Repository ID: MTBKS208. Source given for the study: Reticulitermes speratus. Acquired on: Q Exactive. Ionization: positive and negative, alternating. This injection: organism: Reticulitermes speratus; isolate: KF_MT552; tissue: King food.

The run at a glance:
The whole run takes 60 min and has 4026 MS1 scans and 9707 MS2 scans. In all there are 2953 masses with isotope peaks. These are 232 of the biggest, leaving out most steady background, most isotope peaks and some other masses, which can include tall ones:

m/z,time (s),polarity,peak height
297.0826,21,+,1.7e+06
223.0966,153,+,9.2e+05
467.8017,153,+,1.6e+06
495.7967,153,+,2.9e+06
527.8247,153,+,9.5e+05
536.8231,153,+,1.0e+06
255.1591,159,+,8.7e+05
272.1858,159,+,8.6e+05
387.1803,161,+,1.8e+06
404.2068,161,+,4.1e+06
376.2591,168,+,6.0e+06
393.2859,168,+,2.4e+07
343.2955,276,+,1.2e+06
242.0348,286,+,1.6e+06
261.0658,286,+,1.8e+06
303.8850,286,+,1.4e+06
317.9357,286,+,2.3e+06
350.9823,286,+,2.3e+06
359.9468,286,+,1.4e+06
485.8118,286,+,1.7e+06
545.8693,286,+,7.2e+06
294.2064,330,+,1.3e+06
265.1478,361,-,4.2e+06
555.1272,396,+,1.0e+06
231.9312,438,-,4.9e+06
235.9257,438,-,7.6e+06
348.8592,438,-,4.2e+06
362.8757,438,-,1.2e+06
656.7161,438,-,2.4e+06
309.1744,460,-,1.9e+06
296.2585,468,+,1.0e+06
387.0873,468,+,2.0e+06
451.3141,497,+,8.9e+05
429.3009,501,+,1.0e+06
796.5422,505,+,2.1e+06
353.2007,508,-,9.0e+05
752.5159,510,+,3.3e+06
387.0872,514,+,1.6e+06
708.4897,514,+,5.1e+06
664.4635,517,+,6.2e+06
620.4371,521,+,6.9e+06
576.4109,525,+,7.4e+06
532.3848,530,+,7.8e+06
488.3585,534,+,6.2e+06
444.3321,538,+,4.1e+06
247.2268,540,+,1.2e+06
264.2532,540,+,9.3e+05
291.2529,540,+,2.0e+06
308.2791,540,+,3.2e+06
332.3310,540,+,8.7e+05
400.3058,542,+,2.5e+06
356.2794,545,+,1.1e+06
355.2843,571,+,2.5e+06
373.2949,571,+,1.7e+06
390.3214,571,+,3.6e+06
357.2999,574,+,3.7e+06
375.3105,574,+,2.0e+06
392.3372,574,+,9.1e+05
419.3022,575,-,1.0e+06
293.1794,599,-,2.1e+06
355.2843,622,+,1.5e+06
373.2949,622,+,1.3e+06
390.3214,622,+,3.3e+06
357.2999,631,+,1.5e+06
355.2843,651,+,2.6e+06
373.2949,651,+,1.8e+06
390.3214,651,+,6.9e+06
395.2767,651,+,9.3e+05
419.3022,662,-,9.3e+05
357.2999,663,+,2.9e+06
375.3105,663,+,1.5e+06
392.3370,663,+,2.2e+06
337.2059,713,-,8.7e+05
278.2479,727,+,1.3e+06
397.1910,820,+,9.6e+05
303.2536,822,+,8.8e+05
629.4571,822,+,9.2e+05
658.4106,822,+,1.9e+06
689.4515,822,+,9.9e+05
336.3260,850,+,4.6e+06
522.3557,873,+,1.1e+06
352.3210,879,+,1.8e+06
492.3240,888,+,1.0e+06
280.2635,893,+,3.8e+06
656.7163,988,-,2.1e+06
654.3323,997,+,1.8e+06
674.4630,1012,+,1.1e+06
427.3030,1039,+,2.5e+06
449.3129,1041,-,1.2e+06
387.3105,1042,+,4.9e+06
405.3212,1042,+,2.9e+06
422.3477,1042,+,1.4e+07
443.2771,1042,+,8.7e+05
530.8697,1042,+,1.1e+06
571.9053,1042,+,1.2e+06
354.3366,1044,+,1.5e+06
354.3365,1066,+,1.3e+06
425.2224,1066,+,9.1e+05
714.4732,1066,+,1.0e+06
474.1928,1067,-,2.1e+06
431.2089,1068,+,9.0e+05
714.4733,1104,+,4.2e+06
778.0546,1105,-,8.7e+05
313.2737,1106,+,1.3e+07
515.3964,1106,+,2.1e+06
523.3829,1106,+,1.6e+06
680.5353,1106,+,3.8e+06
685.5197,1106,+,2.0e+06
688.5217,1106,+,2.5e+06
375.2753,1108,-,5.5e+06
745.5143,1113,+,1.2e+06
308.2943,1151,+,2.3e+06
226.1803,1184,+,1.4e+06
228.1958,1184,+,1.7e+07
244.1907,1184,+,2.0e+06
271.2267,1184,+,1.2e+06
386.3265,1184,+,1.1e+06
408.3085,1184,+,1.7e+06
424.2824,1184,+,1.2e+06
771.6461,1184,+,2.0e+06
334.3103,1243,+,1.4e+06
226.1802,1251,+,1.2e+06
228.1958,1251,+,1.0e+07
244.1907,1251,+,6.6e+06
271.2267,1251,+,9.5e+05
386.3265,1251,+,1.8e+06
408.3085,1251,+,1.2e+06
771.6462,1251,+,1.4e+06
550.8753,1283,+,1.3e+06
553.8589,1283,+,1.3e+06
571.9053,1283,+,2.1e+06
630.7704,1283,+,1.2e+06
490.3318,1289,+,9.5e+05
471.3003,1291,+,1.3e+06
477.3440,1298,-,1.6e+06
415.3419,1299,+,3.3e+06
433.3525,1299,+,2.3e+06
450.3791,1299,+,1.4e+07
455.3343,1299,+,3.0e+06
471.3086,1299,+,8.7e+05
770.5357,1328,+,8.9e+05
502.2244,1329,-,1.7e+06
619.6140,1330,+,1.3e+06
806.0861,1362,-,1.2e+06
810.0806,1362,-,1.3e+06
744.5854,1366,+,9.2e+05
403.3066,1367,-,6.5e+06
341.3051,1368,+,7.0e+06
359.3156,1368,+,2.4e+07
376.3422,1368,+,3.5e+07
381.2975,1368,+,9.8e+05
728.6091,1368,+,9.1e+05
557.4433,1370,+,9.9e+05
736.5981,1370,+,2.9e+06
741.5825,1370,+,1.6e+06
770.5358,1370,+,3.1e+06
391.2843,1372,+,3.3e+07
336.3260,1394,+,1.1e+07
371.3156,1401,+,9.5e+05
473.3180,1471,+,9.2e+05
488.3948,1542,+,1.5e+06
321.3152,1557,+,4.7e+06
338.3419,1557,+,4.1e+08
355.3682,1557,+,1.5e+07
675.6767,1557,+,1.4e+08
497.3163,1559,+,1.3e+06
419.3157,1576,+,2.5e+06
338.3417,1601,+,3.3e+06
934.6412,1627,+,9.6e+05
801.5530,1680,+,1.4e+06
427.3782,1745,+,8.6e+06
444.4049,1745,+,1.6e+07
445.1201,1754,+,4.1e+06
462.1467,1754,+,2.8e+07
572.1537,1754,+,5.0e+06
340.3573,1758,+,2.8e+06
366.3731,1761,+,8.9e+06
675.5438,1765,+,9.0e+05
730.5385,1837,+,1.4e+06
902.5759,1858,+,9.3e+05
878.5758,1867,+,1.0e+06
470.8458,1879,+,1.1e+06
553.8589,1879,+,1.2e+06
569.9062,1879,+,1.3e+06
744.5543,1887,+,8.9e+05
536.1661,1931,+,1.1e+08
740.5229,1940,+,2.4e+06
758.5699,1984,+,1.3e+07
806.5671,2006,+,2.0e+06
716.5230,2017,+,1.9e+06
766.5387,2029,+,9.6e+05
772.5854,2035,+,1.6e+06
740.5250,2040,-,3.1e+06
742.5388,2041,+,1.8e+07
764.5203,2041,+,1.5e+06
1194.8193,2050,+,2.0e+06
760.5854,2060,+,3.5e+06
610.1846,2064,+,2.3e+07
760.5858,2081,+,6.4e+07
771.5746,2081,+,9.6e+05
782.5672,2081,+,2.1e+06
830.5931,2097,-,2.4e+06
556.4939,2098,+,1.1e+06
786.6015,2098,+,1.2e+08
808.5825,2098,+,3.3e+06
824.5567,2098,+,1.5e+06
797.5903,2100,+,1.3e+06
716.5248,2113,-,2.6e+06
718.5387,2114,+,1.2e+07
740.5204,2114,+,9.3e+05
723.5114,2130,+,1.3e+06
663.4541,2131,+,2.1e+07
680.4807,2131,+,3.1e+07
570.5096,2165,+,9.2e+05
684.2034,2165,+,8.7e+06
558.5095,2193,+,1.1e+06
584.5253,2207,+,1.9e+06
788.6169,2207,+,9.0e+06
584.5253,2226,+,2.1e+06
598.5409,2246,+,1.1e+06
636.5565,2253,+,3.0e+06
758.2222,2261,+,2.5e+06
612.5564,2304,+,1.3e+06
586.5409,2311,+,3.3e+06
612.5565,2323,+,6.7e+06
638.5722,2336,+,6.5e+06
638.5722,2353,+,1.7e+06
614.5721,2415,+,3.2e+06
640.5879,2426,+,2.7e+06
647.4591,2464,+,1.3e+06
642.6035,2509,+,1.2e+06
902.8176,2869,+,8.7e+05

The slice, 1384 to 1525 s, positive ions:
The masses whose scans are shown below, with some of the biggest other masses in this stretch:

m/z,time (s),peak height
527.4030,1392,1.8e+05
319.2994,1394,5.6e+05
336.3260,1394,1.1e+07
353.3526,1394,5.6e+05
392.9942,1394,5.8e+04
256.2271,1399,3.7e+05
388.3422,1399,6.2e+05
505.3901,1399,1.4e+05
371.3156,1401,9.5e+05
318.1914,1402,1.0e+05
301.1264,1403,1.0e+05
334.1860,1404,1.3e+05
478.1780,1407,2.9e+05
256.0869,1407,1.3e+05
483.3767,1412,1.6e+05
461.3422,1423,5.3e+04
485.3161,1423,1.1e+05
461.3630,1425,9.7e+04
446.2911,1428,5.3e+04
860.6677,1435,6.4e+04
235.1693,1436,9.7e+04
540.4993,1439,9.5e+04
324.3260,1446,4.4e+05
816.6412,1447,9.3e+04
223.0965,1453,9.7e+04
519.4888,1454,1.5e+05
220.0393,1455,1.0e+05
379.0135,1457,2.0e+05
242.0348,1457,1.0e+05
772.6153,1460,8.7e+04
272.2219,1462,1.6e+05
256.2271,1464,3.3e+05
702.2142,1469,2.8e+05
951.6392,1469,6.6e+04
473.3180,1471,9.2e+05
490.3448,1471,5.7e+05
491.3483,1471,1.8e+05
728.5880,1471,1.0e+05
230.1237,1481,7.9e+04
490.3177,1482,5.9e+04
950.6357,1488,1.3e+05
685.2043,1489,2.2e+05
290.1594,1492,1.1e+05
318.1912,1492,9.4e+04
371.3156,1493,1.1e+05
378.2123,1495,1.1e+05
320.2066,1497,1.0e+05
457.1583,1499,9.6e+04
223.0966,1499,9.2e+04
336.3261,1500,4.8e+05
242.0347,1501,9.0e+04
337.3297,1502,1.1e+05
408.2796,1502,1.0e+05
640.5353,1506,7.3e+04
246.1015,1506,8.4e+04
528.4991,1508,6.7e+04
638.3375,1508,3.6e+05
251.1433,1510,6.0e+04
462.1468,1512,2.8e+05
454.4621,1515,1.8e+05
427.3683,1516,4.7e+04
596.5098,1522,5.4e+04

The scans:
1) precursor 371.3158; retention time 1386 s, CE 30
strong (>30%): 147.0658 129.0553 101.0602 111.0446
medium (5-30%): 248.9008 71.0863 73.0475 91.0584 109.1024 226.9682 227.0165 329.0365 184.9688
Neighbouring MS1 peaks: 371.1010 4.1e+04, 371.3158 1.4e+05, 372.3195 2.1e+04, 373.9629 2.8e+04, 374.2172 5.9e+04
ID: Di(2-ethylhexyl) adipate, CCCCC(CC)COC(=O)CCCCC(=O)OCC(CC)CCCC or a close isomer (C22H42O4, [M+H]+). Likely class: Fatty Acyls.
Ranked candidates for C22H42O4 [M+H]+:
0.42 Di(2-ethylhexyl) adipate, CCCCC(CC)COC(=O)CCCCC(=O)OCC(CC)CCCC
0.58 none of these
Fragment ions:
m/z 71.0863 C5H11+
m/z 101.0602 C5H9O2+
m/z 109.1024 C8H13+
m/z 111.0446 C6H7O2+
m/z 129.0553 C6H9O3+
m/z 147.0658 C6H11O4+

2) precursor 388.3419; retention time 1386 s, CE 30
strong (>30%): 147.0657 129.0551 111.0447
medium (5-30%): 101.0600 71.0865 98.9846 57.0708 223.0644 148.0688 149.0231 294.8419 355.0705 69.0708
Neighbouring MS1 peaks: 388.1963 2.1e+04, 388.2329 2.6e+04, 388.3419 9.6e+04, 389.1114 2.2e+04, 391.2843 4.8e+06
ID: Comes out with scan 1, and the two masses fit one molecule, C22H42O4, as [M+H]+ there and [M+NH4]+ here. Likely Di(2-ethylhexyl) adipate, CCCCC(CC)COC(=O)CCCCC(=O)OCC(CC)CCCC (C22H42O4, [M+NH4]+). Likely class: Fatty Acyls.
Ranked candidates for C22H42O4 [M+NH4]+:
0.75 Di(2-ethylhexyl) adipate, CCCCC(CC)COC(=O)CCCCC(=O)OCC(CC)CCCC
0.25 none of these
Fragment ions:
m/z 57.0708 C4H9+ (piece *CCCC)
m/z 69.0708 C5H9+
m/z 71.0865 C5H11+
m/z 101.0600 C5H9O2+
m/z 111.0447 C6H7O2+
m/z 129.0551 C6H9O3+
m/z 147.0657 C6H11O4+

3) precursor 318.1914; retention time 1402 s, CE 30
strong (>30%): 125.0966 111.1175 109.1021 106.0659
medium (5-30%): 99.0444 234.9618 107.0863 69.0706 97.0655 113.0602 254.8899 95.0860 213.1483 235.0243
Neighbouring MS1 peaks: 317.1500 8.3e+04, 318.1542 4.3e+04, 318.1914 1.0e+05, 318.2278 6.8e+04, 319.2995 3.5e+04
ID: Best ion formula, uncertain: C15H28NO6+. The spectrum may be mixed.
Fragment ions:
m/z 69.0706 C5H9+
m/z 95.0860 C7H11+
m/z 97.0655 C6H9O+
m/z 99.0444 C5H7O2+
m/z 107.0863 C8H11+
m/z 109.1021 C8H13+
m/z 111.1175 C8H15+
m/z 113.0602 C6H9O2+
m/z 125.0966 C8H13O+
m/z 213.1483 C12H21O3+

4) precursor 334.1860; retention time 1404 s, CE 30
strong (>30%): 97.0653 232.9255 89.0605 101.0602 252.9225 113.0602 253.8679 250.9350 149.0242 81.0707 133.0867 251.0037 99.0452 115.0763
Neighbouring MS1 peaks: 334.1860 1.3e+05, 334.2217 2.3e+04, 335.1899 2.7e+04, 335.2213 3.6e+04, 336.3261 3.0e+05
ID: Best ion formula, uncertain: C15H28NO7+. This spectrum alone may not be enough to confirm it.
Fragment ions:
m/z 81.0707 C6H9+
m/z 89.0605 C4H9O2+
m/z 97.0653 C6H9O+
m/z 99.0452 C5H7O2+
m/z 101.0602 C5H9O2+
m/z 113.0602 C6H9O2+
m/z 115.0763 C6H11O2+
m/z 133.0867 C6H13O3+
m/z 149.0242 C8H5O3+

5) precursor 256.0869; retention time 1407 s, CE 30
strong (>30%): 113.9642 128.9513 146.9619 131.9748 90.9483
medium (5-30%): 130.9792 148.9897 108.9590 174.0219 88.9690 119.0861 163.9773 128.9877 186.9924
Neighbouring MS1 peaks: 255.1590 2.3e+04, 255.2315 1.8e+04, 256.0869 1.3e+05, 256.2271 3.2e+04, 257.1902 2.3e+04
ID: Probably not a sample metabolite as such: iron adduct ion, FeC10H20N2O2+.

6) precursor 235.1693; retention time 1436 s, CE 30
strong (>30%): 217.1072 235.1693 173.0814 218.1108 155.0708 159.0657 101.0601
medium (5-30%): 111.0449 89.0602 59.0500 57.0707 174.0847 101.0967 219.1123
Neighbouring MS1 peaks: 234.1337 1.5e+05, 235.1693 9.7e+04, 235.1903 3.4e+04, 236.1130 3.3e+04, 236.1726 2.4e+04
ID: Best ion formula, uncertain: C15H23O2+. This spectrum alone may not be enough to confirm it. Some main peaks are unassigned, so the spectrum may be mixed.

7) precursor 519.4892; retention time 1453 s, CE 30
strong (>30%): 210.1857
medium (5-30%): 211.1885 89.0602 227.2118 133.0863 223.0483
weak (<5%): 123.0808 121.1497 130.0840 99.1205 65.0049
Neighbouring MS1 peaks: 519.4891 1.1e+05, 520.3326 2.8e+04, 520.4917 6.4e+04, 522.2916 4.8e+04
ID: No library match. Candidate ion formulas, none certain: C33H63N2O2+ 0.50.

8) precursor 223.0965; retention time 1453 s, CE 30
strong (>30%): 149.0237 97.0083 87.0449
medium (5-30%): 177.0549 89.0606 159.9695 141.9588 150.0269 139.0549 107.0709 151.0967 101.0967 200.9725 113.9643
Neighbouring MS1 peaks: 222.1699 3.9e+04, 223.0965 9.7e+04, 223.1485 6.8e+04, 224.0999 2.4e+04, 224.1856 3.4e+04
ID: Likely Diethyl phthalate, CCOC(=O)c1ccccc1C(=O)OCC (C12H14O4, [M+H]+). Likely class: Benzene and substituted derivatives. The spectrum may be mixed.
Ranked candidates for C12H14O4 [M+H]+:
0.83 Diethyl phthalate, CCOC(=O)c1ccccc1C(=O)OCC
0.17 none of these
Fragment ions:
m/z 87.0449 C4H7O2+
m/z 89.0606 C4H9O2+
m/z 107.0709 C4H11O3+
m/z 139.0549 C11H7+
m/z 149.0237 C8H5O3+ (loss of C4H10O)
m/z 177.0549 C10H9O3+ (loss of C2H6O)

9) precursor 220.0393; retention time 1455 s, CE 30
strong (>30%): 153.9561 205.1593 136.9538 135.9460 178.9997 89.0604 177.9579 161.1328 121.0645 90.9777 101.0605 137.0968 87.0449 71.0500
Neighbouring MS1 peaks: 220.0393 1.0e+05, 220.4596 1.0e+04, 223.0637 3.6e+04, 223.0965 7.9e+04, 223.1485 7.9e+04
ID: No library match. Formula: undetermined.

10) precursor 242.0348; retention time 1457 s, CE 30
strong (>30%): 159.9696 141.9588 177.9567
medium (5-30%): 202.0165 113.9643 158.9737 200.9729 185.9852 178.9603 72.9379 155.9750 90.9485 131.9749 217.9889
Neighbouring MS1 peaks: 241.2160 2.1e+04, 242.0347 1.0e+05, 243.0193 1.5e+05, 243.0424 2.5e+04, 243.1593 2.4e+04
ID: Reads as inorganic or metal-containing ion.

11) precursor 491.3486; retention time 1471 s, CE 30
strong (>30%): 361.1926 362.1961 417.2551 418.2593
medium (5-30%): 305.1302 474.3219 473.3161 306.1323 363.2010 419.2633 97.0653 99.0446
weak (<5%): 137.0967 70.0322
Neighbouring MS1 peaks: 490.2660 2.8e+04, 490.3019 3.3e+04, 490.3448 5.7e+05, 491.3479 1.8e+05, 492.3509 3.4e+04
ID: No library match. Formula: undetermined.

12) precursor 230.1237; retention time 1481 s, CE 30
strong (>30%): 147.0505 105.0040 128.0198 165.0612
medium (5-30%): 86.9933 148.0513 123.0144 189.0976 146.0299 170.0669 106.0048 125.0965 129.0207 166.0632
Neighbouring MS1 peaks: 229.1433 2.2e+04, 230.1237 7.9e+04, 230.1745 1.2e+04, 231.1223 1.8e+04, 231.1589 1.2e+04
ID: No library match. Formula: undetermined.

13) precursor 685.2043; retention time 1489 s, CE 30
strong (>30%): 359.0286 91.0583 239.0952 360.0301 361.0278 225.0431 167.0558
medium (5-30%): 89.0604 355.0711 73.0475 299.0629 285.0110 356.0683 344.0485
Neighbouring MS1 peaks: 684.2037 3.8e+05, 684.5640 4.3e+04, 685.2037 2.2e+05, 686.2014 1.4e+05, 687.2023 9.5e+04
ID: Reads as siloxane background ion.

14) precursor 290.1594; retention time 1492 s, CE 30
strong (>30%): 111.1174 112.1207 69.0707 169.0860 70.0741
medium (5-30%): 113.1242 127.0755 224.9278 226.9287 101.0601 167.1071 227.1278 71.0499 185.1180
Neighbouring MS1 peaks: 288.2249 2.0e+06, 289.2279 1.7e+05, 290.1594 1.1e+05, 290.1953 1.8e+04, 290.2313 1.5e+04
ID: Best ion formula, uncertain: C13H24NO6+.
Fragment ions:
m/z 69.0707 C5H9+
m/z 71.0499 C4H7O+
m/z 101.0601 C5H9O2+
m/z 111.1174 C8H15+
m/z 127.0755 C7H11O2+
m/z 167.1071 C10H15O2+
m/z 169.0860 C9H13O3+
m/z 185.1180 C10H17O3+
m/z 227.1278 C12H19O4+ (loss of CH5NO2)

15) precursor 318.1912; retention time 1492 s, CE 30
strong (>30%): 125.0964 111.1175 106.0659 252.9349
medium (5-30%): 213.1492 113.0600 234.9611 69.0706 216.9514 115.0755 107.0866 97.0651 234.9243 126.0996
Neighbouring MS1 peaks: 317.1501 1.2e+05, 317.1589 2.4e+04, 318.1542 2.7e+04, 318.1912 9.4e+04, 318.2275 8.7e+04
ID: Best ion formula, uncertain: C15H28NO6+. The spectrum may be mixed.
Fragment ions:
m/z 69.0706 C5H9+
m/z 97.0651 C6H9O+
m/z 107.0866 C8H11+
m/z 111.1175 C8H15+
m/z 113.0600 C6H9O2+
m/z 115.0755 C6H11O2+
m/z 125.0964 C8H13O+
m/z 213.1492 C12H21O3+

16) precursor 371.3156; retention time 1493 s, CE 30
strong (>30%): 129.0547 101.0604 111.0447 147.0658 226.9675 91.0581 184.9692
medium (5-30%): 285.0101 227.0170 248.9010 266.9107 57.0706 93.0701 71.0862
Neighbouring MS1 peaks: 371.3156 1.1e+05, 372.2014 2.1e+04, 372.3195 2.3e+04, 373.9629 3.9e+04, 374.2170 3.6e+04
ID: Likely Di(2-ethylhexyl) adipate, CCCCC(CC)COC(=O)CCCCC(=O)OCC(CC)CCCC or a close isomer (C22H42O4, [M+H]+). Likely class: Fatty Acyls.
Ranked candidates for C22H42O4 [M+H]+:
0.42 Di(2-ethylhexyl) adipate, CCCCC(CC)COC(=O)CCCCC(=O)OCC(CC)CCCC
0.58 none of these
Fragment ions:
m/z 57.0706 C4H9+
m/z 71.0862 C5H11+
m/z 93.0701 C7H9+
m/z 101.0604 C5H9O2+
m/z 111.0447 C6H7O2+
m/z 129.0547 C6H9O3+
m/z 147.0658 C6H11O4+

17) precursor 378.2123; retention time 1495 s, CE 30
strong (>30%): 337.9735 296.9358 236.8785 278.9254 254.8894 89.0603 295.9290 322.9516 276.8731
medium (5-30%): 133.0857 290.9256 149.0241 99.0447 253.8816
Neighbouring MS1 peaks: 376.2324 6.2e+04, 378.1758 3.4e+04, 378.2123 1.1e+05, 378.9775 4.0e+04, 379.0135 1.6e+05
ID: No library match. Formula: undetermined.

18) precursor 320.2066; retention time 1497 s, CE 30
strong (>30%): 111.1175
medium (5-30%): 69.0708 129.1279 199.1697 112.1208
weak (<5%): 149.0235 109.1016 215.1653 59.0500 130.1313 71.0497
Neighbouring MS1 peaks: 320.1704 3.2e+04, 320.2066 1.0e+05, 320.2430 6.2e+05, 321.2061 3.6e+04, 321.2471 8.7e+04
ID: Ion C15H30NO6+, likely [M+NH4]+ of C15H26O6; structure open. The spectrum may be mixed.
Fragment ions:
m/z 69.0708 C5H9+
m/z 111.1175 C8H15+
m/z 129.1279 C8H17O+
m/z 149.0235 C8H5O3+
m/z 199.1697 C12H23O2+

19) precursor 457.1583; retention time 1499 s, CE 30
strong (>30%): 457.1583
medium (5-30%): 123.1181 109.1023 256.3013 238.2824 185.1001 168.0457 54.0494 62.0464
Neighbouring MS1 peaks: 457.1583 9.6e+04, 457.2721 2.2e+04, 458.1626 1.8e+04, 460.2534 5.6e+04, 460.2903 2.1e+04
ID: The ion is C21H26N2NaO8+. This ion alone may not settle the call.

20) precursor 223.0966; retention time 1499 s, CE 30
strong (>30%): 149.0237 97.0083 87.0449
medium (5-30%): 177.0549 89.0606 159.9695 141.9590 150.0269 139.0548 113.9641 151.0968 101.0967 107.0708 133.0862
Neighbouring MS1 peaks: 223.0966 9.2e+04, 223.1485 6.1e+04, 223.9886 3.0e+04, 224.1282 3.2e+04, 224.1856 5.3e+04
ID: Likely Diethyl phthalate, CCOC(=O)c1ccccc1C(=O)OCC (C12H14O4, [M+H]+). Likely class: Benzene and substituted derivatives. The spectrum may be mixed.
Ranked candidates for C12H14O4 [M+H]+:
0.83 Diethyl phthalate, CCOC(=O)c1ccccc1C(=O)OCC
0.17 none of these
Fragment ions:
m/z 87.0449 C4H7O2+
m/z 89.0606 C4H9O2+
m/z 107.0708 C4H11O3+
m/z 139.0548 C11H7+
m/z 149.0237 C8H5O3+ (loss of C4H10O)
m/z 177.0549 C10H9O3+ (loss of C2H6O)

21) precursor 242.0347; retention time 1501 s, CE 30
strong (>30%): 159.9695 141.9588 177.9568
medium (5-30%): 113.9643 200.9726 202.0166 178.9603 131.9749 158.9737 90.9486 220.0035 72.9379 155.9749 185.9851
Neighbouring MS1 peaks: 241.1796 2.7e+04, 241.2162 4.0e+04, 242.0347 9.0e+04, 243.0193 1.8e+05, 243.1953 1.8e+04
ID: Reads as inorganic or metal-containing ion.

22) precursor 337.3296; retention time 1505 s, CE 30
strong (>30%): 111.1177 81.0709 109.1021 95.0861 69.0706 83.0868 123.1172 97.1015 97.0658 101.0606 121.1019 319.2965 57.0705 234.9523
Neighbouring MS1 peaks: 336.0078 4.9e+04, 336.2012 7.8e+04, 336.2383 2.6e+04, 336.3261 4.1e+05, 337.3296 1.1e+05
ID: Best ion formula, uncertain: C22H42NO+. What was isolated is the M+1 isotope of that ion.

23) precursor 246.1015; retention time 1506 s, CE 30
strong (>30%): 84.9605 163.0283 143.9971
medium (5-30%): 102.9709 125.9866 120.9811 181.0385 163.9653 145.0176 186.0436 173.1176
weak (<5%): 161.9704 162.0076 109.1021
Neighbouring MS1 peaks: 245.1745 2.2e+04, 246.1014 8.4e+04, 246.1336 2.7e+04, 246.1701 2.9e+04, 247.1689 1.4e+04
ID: Probably not a sample metabolite as such: calcium adduct ion, CaC9H20NO4+.

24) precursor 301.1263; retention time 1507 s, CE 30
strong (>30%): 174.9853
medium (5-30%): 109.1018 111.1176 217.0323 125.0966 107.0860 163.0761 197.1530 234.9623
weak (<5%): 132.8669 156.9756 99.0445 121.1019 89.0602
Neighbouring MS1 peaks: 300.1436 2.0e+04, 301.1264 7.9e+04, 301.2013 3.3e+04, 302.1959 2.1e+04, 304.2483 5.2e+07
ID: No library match. Candidate ion formulas, none certain: C18H21O2S+ 0.20; C12H22NaO7+ 0.13.

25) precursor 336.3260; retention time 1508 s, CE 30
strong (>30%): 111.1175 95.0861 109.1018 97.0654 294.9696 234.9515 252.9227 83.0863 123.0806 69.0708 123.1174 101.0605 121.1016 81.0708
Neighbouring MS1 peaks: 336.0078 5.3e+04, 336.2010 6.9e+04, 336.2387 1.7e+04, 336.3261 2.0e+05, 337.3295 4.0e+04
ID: Best ion formula, uncertain: C22H42NO+.
Fragment ions:
m/z 69.0708 C5H9+
m/z 81.0708 C6H9+
m/z 83.0863 C6H11+
m/z 95.0861 C7H11+
m/z 97.0654 C6H9O+
m/z 109.1018 C8H13+
m/z 111.1175 C8H15+
m/z 121.1016 C9H13+
m/z 123.0806 C8H11O+
m/z 123.1174 C9H15+

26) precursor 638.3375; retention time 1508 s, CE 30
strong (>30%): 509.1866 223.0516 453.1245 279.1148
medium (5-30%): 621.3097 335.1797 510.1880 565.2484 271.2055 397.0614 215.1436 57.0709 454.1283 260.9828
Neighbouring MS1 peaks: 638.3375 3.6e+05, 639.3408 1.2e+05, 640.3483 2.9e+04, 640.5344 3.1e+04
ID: Tentatively CC(C)(C)c1ccc(OP2OCC3(CO2)COP(=O)(Oc2ccc(C(C)(C)C)cc2C(C)(C)C)OC3)c(C(C)(C)C)c1 (C33H50O7P2, [M+NH4]+).
Ranked candidates for C33H50O7P2 [M+NH4]+:
0.52 CC(C)(C)c1ccc(OP2OCC3(CO2)COP(=O)(Oc2ccc(C(C)(C)C)cc2C(C)(C)C)OC3)c(C(C)(C)C)c1
0.48 none of these
Fragment ions:
m/z 57.0709 C4H9+
m/z 215.1436 C15H19O+
m/z 223.0516 C11H12O3P+
m/z 271.2055 C19H27O+
m/z 279.1148 C15H20O3P+
m/z 335.1797 C26H23+
m/z 397.0614 C17H19O7P2+
m/z 453.1245 C21H27O7P2+
m/z 509.1866 C25H35O7P2+
m/z 565.2484 C29H43O7P2+ (loss of C4H11N)

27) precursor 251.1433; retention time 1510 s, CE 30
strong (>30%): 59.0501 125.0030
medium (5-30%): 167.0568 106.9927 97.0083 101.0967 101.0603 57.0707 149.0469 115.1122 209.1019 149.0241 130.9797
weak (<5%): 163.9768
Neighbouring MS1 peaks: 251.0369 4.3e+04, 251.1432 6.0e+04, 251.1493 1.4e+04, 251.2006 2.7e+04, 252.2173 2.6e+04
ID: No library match. Formula: undetermined. The spectrum may be mixed.

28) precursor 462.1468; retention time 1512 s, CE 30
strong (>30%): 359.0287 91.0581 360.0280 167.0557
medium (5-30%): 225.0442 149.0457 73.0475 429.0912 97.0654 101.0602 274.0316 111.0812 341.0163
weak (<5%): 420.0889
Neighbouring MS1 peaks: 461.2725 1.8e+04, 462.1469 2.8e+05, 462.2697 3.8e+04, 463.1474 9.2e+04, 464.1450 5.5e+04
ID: Reads as siloxane background ion.

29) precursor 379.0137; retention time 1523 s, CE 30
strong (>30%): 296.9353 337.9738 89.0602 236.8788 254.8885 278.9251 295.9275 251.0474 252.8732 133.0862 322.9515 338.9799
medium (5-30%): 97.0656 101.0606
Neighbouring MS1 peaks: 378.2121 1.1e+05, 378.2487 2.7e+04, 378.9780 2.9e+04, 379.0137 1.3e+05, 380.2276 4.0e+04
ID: Reads as inorganic or metal-containing ion.

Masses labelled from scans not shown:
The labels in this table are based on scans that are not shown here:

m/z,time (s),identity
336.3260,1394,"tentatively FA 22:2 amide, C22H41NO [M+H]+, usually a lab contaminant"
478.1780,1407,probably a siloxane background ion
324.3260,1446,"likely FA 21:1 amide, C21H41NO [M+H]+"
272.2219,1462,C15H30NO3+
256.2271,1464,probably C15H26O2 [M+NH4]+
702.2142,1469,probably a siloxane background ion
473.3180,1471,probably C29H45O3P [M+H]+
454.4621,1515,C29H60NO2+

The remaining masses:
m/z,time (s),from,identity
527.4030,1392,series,"probably an ethoxylated polymer, in a series with steps of C2H4O"
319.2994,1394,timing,"probably [M+H-NH3]+ of the molecule that gives 336.3260 (tentatively FA 22:2 amide), usually a lab contaminant"
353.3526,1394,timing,"probably [M+NH4]+ of the molecule that gives 336.3260 (tentatively FA 22:2 amide), usually a lab contaminant"
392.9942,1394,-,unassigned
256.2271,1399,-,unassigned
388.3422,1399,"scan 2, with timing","probably [M+NH4]+ of the molecule that gives 371.3156 (Di(2-ethylhexyl) adipate or an isomer), usually a lab contaminant"
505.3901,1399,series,"probably an ethoxylated polymer, in a series with steps of C2H4O"
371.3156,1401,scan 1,"Di(2-ethylhexyl) adipate or an isomer, C22H42O4 [M+H]+, usually a lab contaminant"
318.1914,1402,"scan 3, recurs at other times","tentatively C15H28NO6+ (the spectrum may be mixed) (perhaps background, or a peak's tail)"
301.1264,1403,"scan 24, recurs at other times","unassigned (perhaps background, or a peak's tail)"
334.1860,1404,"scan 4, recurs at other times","tentatively C15H28NO7+ (perhaps background, or a peak's tail)"
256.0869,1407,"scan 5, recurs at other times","probably an iron adduct ion (perhaps background, or a peak's tail)"
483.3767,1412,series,"probably an ethoxylated polymer, in a series with steps of C2H4O"
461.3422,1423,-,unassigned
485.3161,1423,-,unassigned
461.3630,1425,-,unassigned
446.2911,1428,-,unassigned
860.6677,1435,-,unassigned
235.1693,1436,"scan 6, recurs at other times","tentatively C15H23O2+ (the spectrum may be mixed) (perhaps background, or a peak's tail)"
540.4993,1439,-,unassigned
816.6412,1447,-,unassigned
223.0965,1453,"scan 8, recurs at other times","likely Diethyl phthalate, C12H14O4 [M+H]+ (the spectrum may be mixed), usually a lab contaminant (perhaps background, or a peak's tail)"
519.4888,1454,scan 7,unassigned
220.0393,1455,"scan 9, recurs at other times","unassigned (perhaps background, or a peak's tail)"
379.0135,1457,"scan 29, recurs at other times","probably an inorganic or metal-containing ion (perhaps background, or a peak's tail)"
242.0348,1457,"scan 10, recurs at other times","probably an inorganic or metal-containing ion (perhaps background, or a peak's tail)"
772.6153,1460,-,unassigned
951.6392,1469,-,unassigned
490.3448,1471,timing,probably [M+NH4]+ of the molecule that gives 473.3180 (C29H45O3P)
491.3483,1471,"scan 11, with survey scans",probably an isotope peak of 490.3448
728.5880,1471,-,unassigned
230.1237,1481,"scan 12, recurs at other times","unassigned (perhaps background, or a peak's tail)"
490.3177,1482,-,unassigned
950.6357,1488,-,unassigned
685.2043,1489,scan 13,probably a siloxane background ion
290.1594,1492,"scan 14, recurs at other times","tentatively C13H24NO6+ (perhaps background, or a peak's tail)"
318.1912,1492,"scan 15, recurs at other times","tentatively C15H28NO6+ (the spectrum may be mixed) (perhaps background, or a peak's tail)"
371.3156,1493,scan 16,"likely Di(2-ethylhexyl) adipate or an isomer, C22H42O4 [M+H]+, usually a lab contaminant"
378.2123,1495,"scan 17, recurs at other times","unassigned (perhaps background, or a peak's tail)"
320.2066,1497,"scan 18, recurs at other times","probably C15H26O6 [M+NH4]+ (the spectrum may be mixed) (perhaps background, or a peak's tail)"
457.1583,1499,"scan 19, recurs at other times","probably C21H26N2NaO8+ (perhaps background, or a peak's tail)"
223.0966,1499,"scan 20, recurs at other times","likely Diethyl phthalate, C12H14O4 [M+H]+ (the spectrum may be mixed), usually a lab contaminant (perhaps background, or a peak's tail)"
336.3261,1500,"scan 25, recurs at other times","tentatively C22H42NO+ (perhaps background, or a peak's tail)"
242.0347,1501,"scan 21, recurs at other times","probably an inorganic or metal-containing ion (perhaps background, or a peak's tail)"
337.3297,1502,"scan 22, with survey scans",probably an isotope peak of 336.3261
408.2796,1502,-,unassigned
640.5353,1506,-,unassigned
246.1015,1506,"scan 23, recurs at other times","probably a calcium adduct ion (perhaps background, or a peak's tail)"
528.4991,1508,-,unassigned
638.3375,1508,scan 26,"tentatively CC(C)(C)c1ccc(OP2OCC3(CO2)COP(=O)(Oc2ccc(C(C)(C)C)cc2C(C)(C)C)OC3)c(C(C)(C)C)c1, C33H50O7P2 [M+NH4]+, usually a lab contaminant"
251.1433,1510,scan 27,unassigned
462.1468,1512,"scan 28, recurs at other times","probably a siloxane background ion (perhaps background, or a peak's tail)"
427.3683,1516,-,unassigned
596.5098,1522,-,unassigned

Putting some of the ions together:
- At 1394 s, 3 masses probably come from one molecule, tentatively FA 22:2 amide (C22H41NO), usually a lab contaminant: 336.3260 [M+H]+, 353.3526 [M+NH4]+ and 319.2994 [M+H-NH3]+.
- At 1401 s, 2 masses probably come from one molecule, Di(2-ethylhexyl) adipate or an isomer (C22H42O4), usually a lab contaminant: 371.3156 [M+H]+ and 388.3422 [M+NH4]+.
- At 1471 s, 2 masses probably come from one molecule, C29H45O3P: 473.3180 [M+H]+ and 490.3448 [M+NH4]+.